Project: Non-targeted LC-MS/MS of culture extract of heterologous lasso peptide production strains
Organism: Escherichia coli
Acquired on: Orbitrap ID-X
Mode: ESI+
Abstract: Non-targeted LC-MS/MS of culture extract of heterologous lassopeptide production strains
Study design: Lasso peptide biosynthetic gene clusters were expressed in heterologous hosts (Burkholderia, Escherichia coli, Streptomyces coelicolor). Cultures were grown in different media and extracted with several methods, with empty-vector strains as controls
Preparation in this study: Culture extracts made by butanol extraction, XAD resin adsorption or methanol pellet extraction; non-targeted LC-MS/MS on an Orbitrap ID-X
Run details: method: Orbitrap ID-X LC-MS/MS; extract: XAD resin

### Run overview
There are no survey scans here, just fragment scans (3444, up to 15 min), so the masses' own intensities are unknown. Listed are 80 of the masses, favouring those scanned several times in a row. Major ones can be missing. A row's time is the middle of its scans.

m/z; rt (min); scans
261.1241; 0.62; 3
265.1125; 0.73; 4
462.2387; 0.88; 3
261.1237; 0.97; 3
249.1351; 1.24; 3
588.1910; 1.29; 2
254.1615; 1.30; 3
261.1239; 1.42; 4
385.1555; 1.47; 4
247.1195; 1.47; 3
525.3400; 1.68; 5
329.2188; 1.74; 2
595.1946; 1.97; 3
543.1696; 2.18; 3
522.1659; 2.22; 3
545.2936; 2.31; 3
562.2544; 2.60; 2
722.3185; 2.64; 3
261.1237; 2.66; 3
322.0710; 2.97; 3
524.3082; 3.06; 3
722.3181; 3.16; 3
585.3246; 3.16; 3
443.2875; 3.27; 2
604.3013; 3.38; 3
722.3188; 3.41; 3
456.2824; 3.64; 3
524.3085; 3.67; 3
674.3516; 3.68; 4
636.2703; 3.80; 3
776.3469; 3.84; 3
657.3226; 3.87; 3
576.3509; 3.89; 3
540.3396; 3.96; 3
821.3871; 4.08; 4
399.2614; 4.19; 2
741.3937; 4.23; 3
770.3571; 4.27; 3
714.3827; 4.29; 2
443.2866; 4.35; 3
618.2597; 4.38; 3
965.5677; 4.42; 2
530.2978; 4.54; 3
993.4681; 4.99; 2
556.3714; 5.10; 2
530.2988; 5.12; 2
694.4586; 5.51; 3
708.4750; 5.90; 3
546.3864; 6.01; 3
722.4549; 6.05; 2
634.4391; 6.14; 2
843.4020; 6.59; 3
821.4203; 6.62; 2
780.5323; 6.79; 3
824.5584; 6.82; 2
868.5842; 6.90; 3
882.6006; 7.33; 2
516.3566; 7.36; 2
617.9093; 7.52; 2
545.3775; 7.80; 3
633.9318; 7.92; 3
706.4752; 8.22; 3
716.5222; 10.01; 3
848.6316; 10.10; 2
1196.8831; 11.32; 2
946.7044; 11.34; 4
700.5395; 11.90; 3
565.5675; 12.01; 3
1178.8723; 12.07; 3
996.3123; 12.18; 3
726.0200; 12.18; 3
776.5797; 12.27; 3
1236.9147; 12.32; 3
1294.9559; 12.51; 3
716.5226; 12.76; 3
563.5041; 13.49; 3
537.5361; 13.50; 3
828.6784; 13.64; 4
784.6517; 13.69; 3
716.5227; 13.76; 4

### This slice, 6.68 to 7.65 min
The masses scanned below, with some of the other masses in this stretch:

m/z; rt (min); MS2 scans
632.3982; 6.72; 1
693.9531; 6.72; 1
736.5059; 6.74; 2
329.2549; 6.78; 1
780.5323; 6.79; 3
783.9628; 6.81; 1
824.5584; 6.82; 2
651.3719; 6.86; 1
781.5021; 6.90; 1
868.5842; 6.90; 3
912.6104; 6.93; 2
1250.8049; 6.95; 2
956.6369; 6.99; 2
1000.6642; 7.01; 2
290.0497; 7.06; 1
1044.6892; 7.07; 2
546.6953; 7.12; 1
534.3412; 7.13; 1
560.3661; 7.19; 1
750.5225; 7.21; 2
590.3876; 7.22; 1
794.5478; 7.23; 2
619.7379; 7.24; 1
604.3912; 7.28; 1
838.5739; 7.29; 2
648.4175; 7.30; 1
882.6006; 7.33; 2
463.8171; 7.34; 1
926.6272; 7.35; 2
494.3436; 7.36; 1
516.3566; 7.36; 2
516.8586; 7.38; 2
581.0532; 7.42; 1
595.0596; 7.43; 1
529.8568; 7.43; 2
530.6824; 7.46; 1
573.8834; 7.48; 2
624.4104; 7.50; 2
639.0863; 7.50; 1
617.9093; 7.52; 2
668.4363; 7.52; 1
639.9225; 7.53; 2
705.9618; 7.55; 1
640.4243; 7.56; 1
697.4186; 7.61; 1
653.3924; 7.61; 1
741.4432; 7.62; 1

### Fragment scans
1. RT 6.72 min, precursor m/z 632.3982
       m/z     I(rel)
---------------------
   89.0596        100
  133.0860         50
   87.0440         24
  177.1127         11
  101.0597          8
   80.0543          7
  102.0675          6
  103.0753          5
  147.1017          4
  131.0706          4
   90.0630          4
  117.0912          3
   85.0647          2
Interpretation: Low-mass fragments fit 101.0597 C5H9O2+, 89.0596 C4H9O2+, 87.0440 C4H7O2+. Often a marker: 89.0596 (polyethylene glycol unit); isomers are possible. Formula: undetermined. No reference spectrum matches.

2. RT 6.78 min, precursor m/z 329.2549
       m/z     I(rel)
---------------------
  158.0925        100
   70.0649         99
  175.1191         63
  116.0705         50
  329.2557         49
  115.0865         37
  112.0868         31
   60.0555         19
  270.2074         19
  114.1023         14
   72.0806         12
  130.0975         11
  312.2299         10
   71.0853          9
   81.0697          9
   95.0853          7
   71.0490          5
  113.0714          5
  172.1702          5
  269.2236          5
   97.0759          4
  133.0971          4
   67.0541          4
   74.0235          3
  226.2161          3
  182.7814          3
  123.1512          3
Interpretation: C10:0 N-Acyl Arginine, C16H32N4O3, [M+H]+, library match (level 2). SMILES CCCCCCCCCC(=O)NC(CCCN=C(N)N)C(=O)O.
Annotated peaks:
67.0541 = C5H7+
70.0649 = C4H8N+
71.0490 = C4H7O+
71.0853 = C5H11+ (piece *CCCCC)
72.0806 = C4H10N+
74.0235 = C2H4NO2+
81.0697 = C6H9+
95.0853 = C7H11+
97.0759 = C5H9N2+
112.0868 = C5H10N3+
113.0714 = C5H9N2O+
114.1023 = C5H12N3+
115.0865 = C5H11N2O+
116.0705 = C5H10NO2+
130.0975 = C5H12N3O+
158.0925 = C6H12N3O2+ (piece *C(CCCN=C(N)N)C(=O)O)
172.1702 = C10H22NO+ (piece *NC(=O)CCCCCCCCC)
175.1191 = C6H15N4O2+ (piece *NC(CCCN=C(N)N)C(=O)O)
226.2161 = C14H28NO+
269.2236 = C15H29N2O2+ loss of CH4N2O
270.2074 = C15H28NO3+ (piece *CCCC(NC(=O)CCCCCCCCC)C(=O)O)
329.2557 = C16H33N4O3+ precursor

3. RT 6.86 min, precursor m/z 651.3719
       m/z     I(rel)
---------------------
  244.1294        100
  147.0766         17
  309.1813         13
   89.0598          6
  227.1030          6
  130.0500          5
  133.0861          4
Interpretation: Ion formula C31H51N6O9+; adduct and structure open.
Annotated peaks:
130.0500 = C5H8NO3+
147.0766 = C5H11N2O3+
244.1294 = C10H18N3O4+

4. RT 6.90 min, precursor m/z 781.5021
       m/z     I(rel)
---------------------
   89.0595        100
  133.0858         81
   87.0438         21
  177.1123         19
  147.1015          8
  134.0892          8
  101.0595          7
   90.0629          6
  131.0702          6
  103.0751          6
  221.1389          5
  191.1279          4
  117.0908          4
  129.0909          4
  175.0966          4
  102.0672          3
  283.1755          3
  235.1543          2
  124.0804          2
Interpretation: Low-mass fragments fit 147.1015 C7H15O3+, 89.0595 C4H9O2+, 87.0438 C4H7O2+. Often a marker: 89.0595 (polyethylene glycol unit); isomers are possible. Formula: undetermined. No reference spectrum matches.

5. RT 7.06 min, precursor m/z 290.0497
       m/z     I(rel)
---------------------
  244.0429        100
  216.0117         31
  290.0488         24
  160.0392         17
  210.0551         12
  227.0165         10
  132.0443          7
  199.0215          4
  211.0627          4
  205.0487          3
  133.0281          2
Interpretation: Ion C14H12NO4S+, likely [M+H]+ of C14H11NO4S; structure open.
Annotated peaks:
132.0443 = C8H6NO+
160.0392 = C9H6NO2+
199.0215 = C12H7OS+ loss of C2H5NO3
210.0551 = C13H8NO2+ loss of CH4O2S
216.0117 = C11H6NO2S+ loss of C3H6O2
227.0165 = C13H7O2S+ loss of CH5NO2
244.0429 = C13H10NO2S+ loss of CH2O2
290.0488 = C14H12NO4S+ precursor

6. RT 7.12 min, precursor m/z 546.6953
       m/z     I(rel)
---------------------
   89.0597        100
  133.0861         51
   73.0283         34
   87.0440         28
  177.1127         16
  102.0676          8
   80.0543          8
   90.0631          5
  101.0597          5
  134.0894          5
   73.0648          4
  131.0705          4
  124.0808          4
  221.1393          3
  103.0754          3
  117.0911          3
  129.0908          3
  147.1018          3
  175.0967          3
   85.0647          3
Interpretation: Low-mass fragments fit 101.0597 C5H9O2+, 89.0597 C4H9O2+, 87.0440 C4H7O2+, 73.0283 C3H5O2+. Often a marker: 89.0597 (polyethylene glycol unit); isomers are possible. Formula: undetermined. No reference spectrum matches.

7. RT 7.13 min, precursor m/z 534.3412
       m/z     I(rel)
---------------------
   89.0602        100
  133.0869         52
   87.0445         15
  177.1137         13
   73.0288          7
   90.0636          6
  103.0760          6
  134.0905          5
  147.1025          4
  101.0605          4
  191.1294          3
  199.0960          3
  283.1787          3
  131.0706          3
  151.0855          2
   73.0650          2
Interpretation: Low-mass fragments fit 103.0760 C5H11O2+, 89.0602 C4H9O2+, 87.0445 C4H7O2+, 73.0288 C3H5O2+. Often a marker: 89.0602 (polyethylene glycol unit); isomers are possible. Formula: undetermined. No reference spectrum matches.

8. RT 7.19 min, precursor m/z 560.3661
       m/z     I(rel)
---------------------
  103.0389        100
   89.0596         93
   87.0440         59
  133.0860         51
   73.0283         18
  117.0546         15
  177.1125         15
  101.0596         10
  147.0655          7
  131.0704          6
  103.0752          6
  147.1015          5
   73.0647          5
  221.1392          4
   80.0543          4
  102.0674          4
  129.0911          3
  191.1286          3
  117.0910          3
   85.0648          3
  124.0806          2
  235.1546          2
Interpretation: Ion C25H54NO12+, likely [M+NH4]+ of C25H50O12; structure open.
Annotated peaks:
73.0283 = C3H5O2+
73.0647 = C4H9O+
87.0440 = C4H7O2+
89.0596 = C4H9O2+
101.0596 = C5H9O2+
103.0389 = C4H7O3+
103.0752 = C5H11O2+
117.0546 = C5H9O3+
131.0704 = C6H11O3+
147.0655 = C6H11O4+
147.1015 = C7H15O3+
177.1125 = C8H17O4+
221.1392 = C10H21O5+
Chance of each structure for C25H50O12 [M+NH4]+:
COCCOCCOCCOCCOCCOCCOCCOCCOCCOCC(=O)OC(C)(C)C (23%)
CC(C)(C)OC(=O)CCOCCOCCOCCOCCOCCOCCOCCOCCOCCO (17%)
COC(=O)CCOCCOCCOCCOCCOCCOCCOCCOCCOCCOC(C)C (6%)
not listed (54%)

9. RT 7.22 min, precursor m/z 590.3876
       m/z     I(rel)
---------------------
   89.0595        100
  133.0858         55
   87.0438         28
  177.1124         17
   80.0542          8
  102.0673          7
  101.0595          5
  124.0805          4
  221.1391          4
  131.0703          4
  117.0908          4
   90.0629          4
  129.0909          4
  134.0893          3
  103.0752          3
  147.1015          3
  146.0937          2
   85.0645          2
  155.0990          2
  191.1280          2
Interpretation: Low-mass fragments fit 89.0595 C4H9O2+, 87.0438 C4H7O2+. Often a marker: 89.0595 (polyethylene glycol unit); isomers are possible. Formula: undetermined. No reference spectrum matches.

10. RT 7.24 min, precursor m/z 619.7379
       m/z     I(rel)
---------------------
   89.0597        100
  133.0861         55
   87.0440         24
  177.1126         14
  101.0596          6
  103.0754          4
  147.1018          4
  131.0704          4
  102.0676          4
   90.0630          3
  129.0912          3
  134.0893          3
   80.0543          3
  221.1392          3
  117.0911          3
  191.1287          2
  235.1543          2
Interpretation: Low-mass fragments fit 101.0596 C5H9O2+, 89.0597 C4H9O2+, 87.0440 C4H7O2+. Often a marker: 89.0597 (polyethylene glycol unit); isomers are possible. Formula: undetermined. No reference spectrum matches.

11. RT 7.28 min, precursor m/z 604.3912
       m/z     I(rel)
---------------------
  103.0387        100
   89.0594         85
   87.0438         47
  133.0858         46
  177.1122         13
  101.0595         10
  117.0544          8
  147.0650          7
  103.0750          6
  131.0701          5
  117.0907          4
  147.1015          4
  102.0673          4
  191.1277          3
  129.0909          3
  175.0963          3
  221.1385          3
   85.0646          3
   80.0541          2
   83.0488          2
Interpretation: Ion C27H58NO13+, likely [M+NH4]+ of C27H54O13; structure open. Class: Carboxylic acids and derivatives.
Annotated peaks:
87.0438 = C4H7O2+
89.0594 = C4H9O2+
101.0595 = C5H9O2+
103.0387 = C4H7O3+
103.0750 = C5H11O2+
117.0544 = C5H9O3+
131.0701 = C6H11O3+
147.0650 = C6H11O4+
177.1122 = C8H17O4+
Chance of each structure for C27H54O13 [M+NH4]+:
COCCOCCOCCOCCOCCOCCOCCOCCOCCOCCOCC(=O)OC(C)(C)C (10%)
not listed (90%)

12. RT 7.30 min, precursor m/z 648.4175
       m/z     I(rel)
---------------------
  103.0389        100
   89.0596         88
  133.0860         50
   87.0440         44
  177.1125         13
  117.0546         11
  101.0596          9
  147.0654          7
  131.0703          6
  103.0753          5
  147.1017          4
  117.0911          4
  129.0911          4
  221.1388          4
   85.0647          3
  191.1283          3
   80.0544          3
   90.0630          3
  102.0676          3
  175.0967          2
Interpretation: Ion C29H62NO14+, likely [M+NH4]+ of C29H58O14; structure open. Class: Carboxylic acids and derivatives.
Annotated peaks:
87.0440 = C4H7O2+
89.0596 = C4H9O2+
101.0596 = C5H9O2+
103.0389 = C4H7O3+
103.0753 = C5H11O2+
117.0546 = C5H9O3+
117.0911 = C6H13O2+
129.0911 = C7H13O2+
131.0703 = C6H11O3+
147.0654 = C6H11O4+
147.1017 = C7H15O3+
177.1125 = C8H17O4+
Chance of each structure for C29H58O14 [M+NH4]+:
COCCOCCOCCOCCOCCOCCOCCOCCOCCOCCOCCOCC(=O)OC(C)(C)C (18%)
COC(=O)CCOCCOCCOCCOCCOCCOCCOCCOCCOCCOCCOCCOC(C)C (10%)
not listed (72%)

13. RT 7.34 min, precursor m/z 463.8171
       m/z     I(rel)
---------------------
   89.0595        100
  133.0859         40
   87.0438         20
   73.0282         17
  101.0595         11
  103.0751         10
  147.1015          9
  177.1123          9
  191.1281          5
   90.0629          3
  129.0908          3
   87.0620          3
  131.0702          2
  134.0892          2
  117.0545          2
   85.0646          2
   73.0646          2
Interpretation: Low-mass fragments fit 147.1015 C7H15O3+, 89.0595 C4H9O2+, 87.0438 C4H7O2+, 73.0282 C3H5O2+. Often a marker: 89.0595 (polyethylene glycol unit); isomers are possible. Formula: undetermined. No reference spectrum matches.

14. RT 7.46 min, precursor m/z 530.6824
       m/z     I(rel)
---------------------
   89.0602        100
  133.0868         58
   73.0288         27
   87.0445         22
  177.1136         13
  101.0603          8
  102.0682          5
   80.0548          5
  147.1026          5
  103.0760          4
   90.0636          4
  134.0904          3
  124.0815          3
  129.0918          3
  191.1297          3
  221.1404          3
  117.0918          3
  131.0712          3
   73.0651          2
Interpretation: Low-mass fragments fit 101.0603 C5H9O2+, 89.0602 C4H9O2+, 87.0445 C4H7O2+, 73.0288 C3H5O2+. Often a marker: 89.0602 (polyethylene glycol unit); isomers are possible. Formula: undetermined. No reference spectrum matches.

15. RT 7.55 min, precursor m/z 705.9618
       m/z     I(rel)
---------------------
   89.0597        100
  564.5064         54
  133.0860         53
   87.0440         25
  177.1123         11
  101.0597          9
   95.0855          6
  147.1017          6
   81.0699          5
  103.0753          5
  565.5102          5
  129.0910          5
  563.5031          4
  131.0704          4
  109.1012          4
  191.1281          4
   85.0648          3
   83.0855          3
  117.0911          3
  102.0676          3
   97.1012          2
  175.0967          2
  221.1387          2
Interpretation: Low-mass fragments fit 147.1017 C7H15O3+, 103.0753 C5H11O2+, 101.0597 C5H9O2+, 95.0855 C7H11+, 89.0597 C4H9O2+, 87.0440 C4H7O2+, 81.0699 C6H9+. Often a marker: 89.0597 (polyethylene glycol unit); isomers are possible. Formula: undetermined. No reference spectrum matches.

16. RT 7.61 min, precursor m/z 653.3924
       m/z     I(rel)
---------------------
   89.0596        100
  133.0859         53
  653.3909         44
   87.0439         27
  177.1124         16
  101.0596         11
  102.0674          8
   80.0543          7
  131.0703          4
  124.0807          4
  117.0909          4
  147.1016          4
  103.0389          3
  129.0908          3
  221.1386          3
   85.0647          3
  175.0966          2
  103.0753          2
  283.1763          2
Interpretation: Low-mass fragments fit 89.0596 C4H9O2+, 87.0439 C4H7O2+. Often a marker: 89.0596 (polyethylene glycol unit); isomers are possible. Candidate ion formulas, none certain: C35H57O11+ 0.35. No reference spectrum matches.

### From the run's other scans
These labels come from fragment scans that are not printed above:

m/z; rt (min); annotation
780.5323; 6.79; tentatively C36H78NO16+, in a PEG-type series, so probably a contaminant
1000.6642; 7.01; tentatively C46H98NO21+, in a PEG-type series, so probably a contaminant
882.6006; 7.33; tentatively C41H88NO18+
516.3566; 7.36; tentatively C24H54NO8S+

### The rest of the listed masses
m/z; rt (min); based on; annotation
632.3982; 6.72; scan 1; unknown
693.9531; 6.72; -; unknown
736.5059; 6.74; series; probably a PEG-type polymer or detergent, in a series with steps of C2H4O
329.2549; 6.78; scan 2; putatively C10:0 N-Acyl Arginine, C16H32N4O3 [M+H]+
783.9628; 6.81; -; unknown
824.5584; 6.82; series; probably a PEG-type polymer or detergent, in a series with steps of C2H4O
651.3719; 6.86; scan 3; C31H51N6O9+
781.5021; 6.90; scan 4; unknown
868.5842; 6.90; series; probably a PEG-type polymer or detergent, in a series with steps of C2H4O
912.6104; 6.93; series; probably a PEG-type polymer or detergent, in a series with steps of C2H4O
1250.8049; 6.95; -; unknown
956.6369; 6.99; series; probably a PEG-type polymer or detergent, in a series with steps of C2H4O
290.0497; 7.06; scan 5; probably C14H11NO4S [M+H]+
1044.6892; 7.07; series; probably a PEG-type polymer or detergent, in a series with steps of C2H4O
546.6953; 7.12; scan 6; unknown
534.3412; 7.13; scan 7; unknown
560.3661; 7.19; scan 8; probably C25H50O12 [M+NH4]+
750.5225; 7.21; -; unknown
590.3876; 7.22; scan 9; unknown
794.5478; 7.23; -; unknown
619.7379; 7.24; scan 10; unknown
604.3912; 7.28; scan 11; probably C27H54O13 [M+NH4]+
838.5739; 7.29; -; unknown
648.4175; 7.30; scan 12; probably C29H58O14 [M+NH4]+
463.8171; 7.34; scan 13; unknown
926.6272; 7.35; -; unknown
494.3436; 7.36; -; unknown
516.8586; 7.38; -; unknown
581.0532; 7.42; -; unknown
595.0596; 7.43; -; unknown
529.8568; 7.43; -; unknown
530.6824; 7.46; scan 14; unknown
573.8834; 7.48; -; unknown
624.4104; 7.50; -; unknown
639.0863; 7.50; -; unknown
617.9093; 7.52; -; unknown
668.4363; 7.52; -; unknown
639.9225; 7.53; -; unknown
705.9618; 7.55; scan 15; unknown
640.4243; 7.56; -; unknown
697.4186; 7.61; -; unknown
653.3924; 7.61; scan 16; unknown
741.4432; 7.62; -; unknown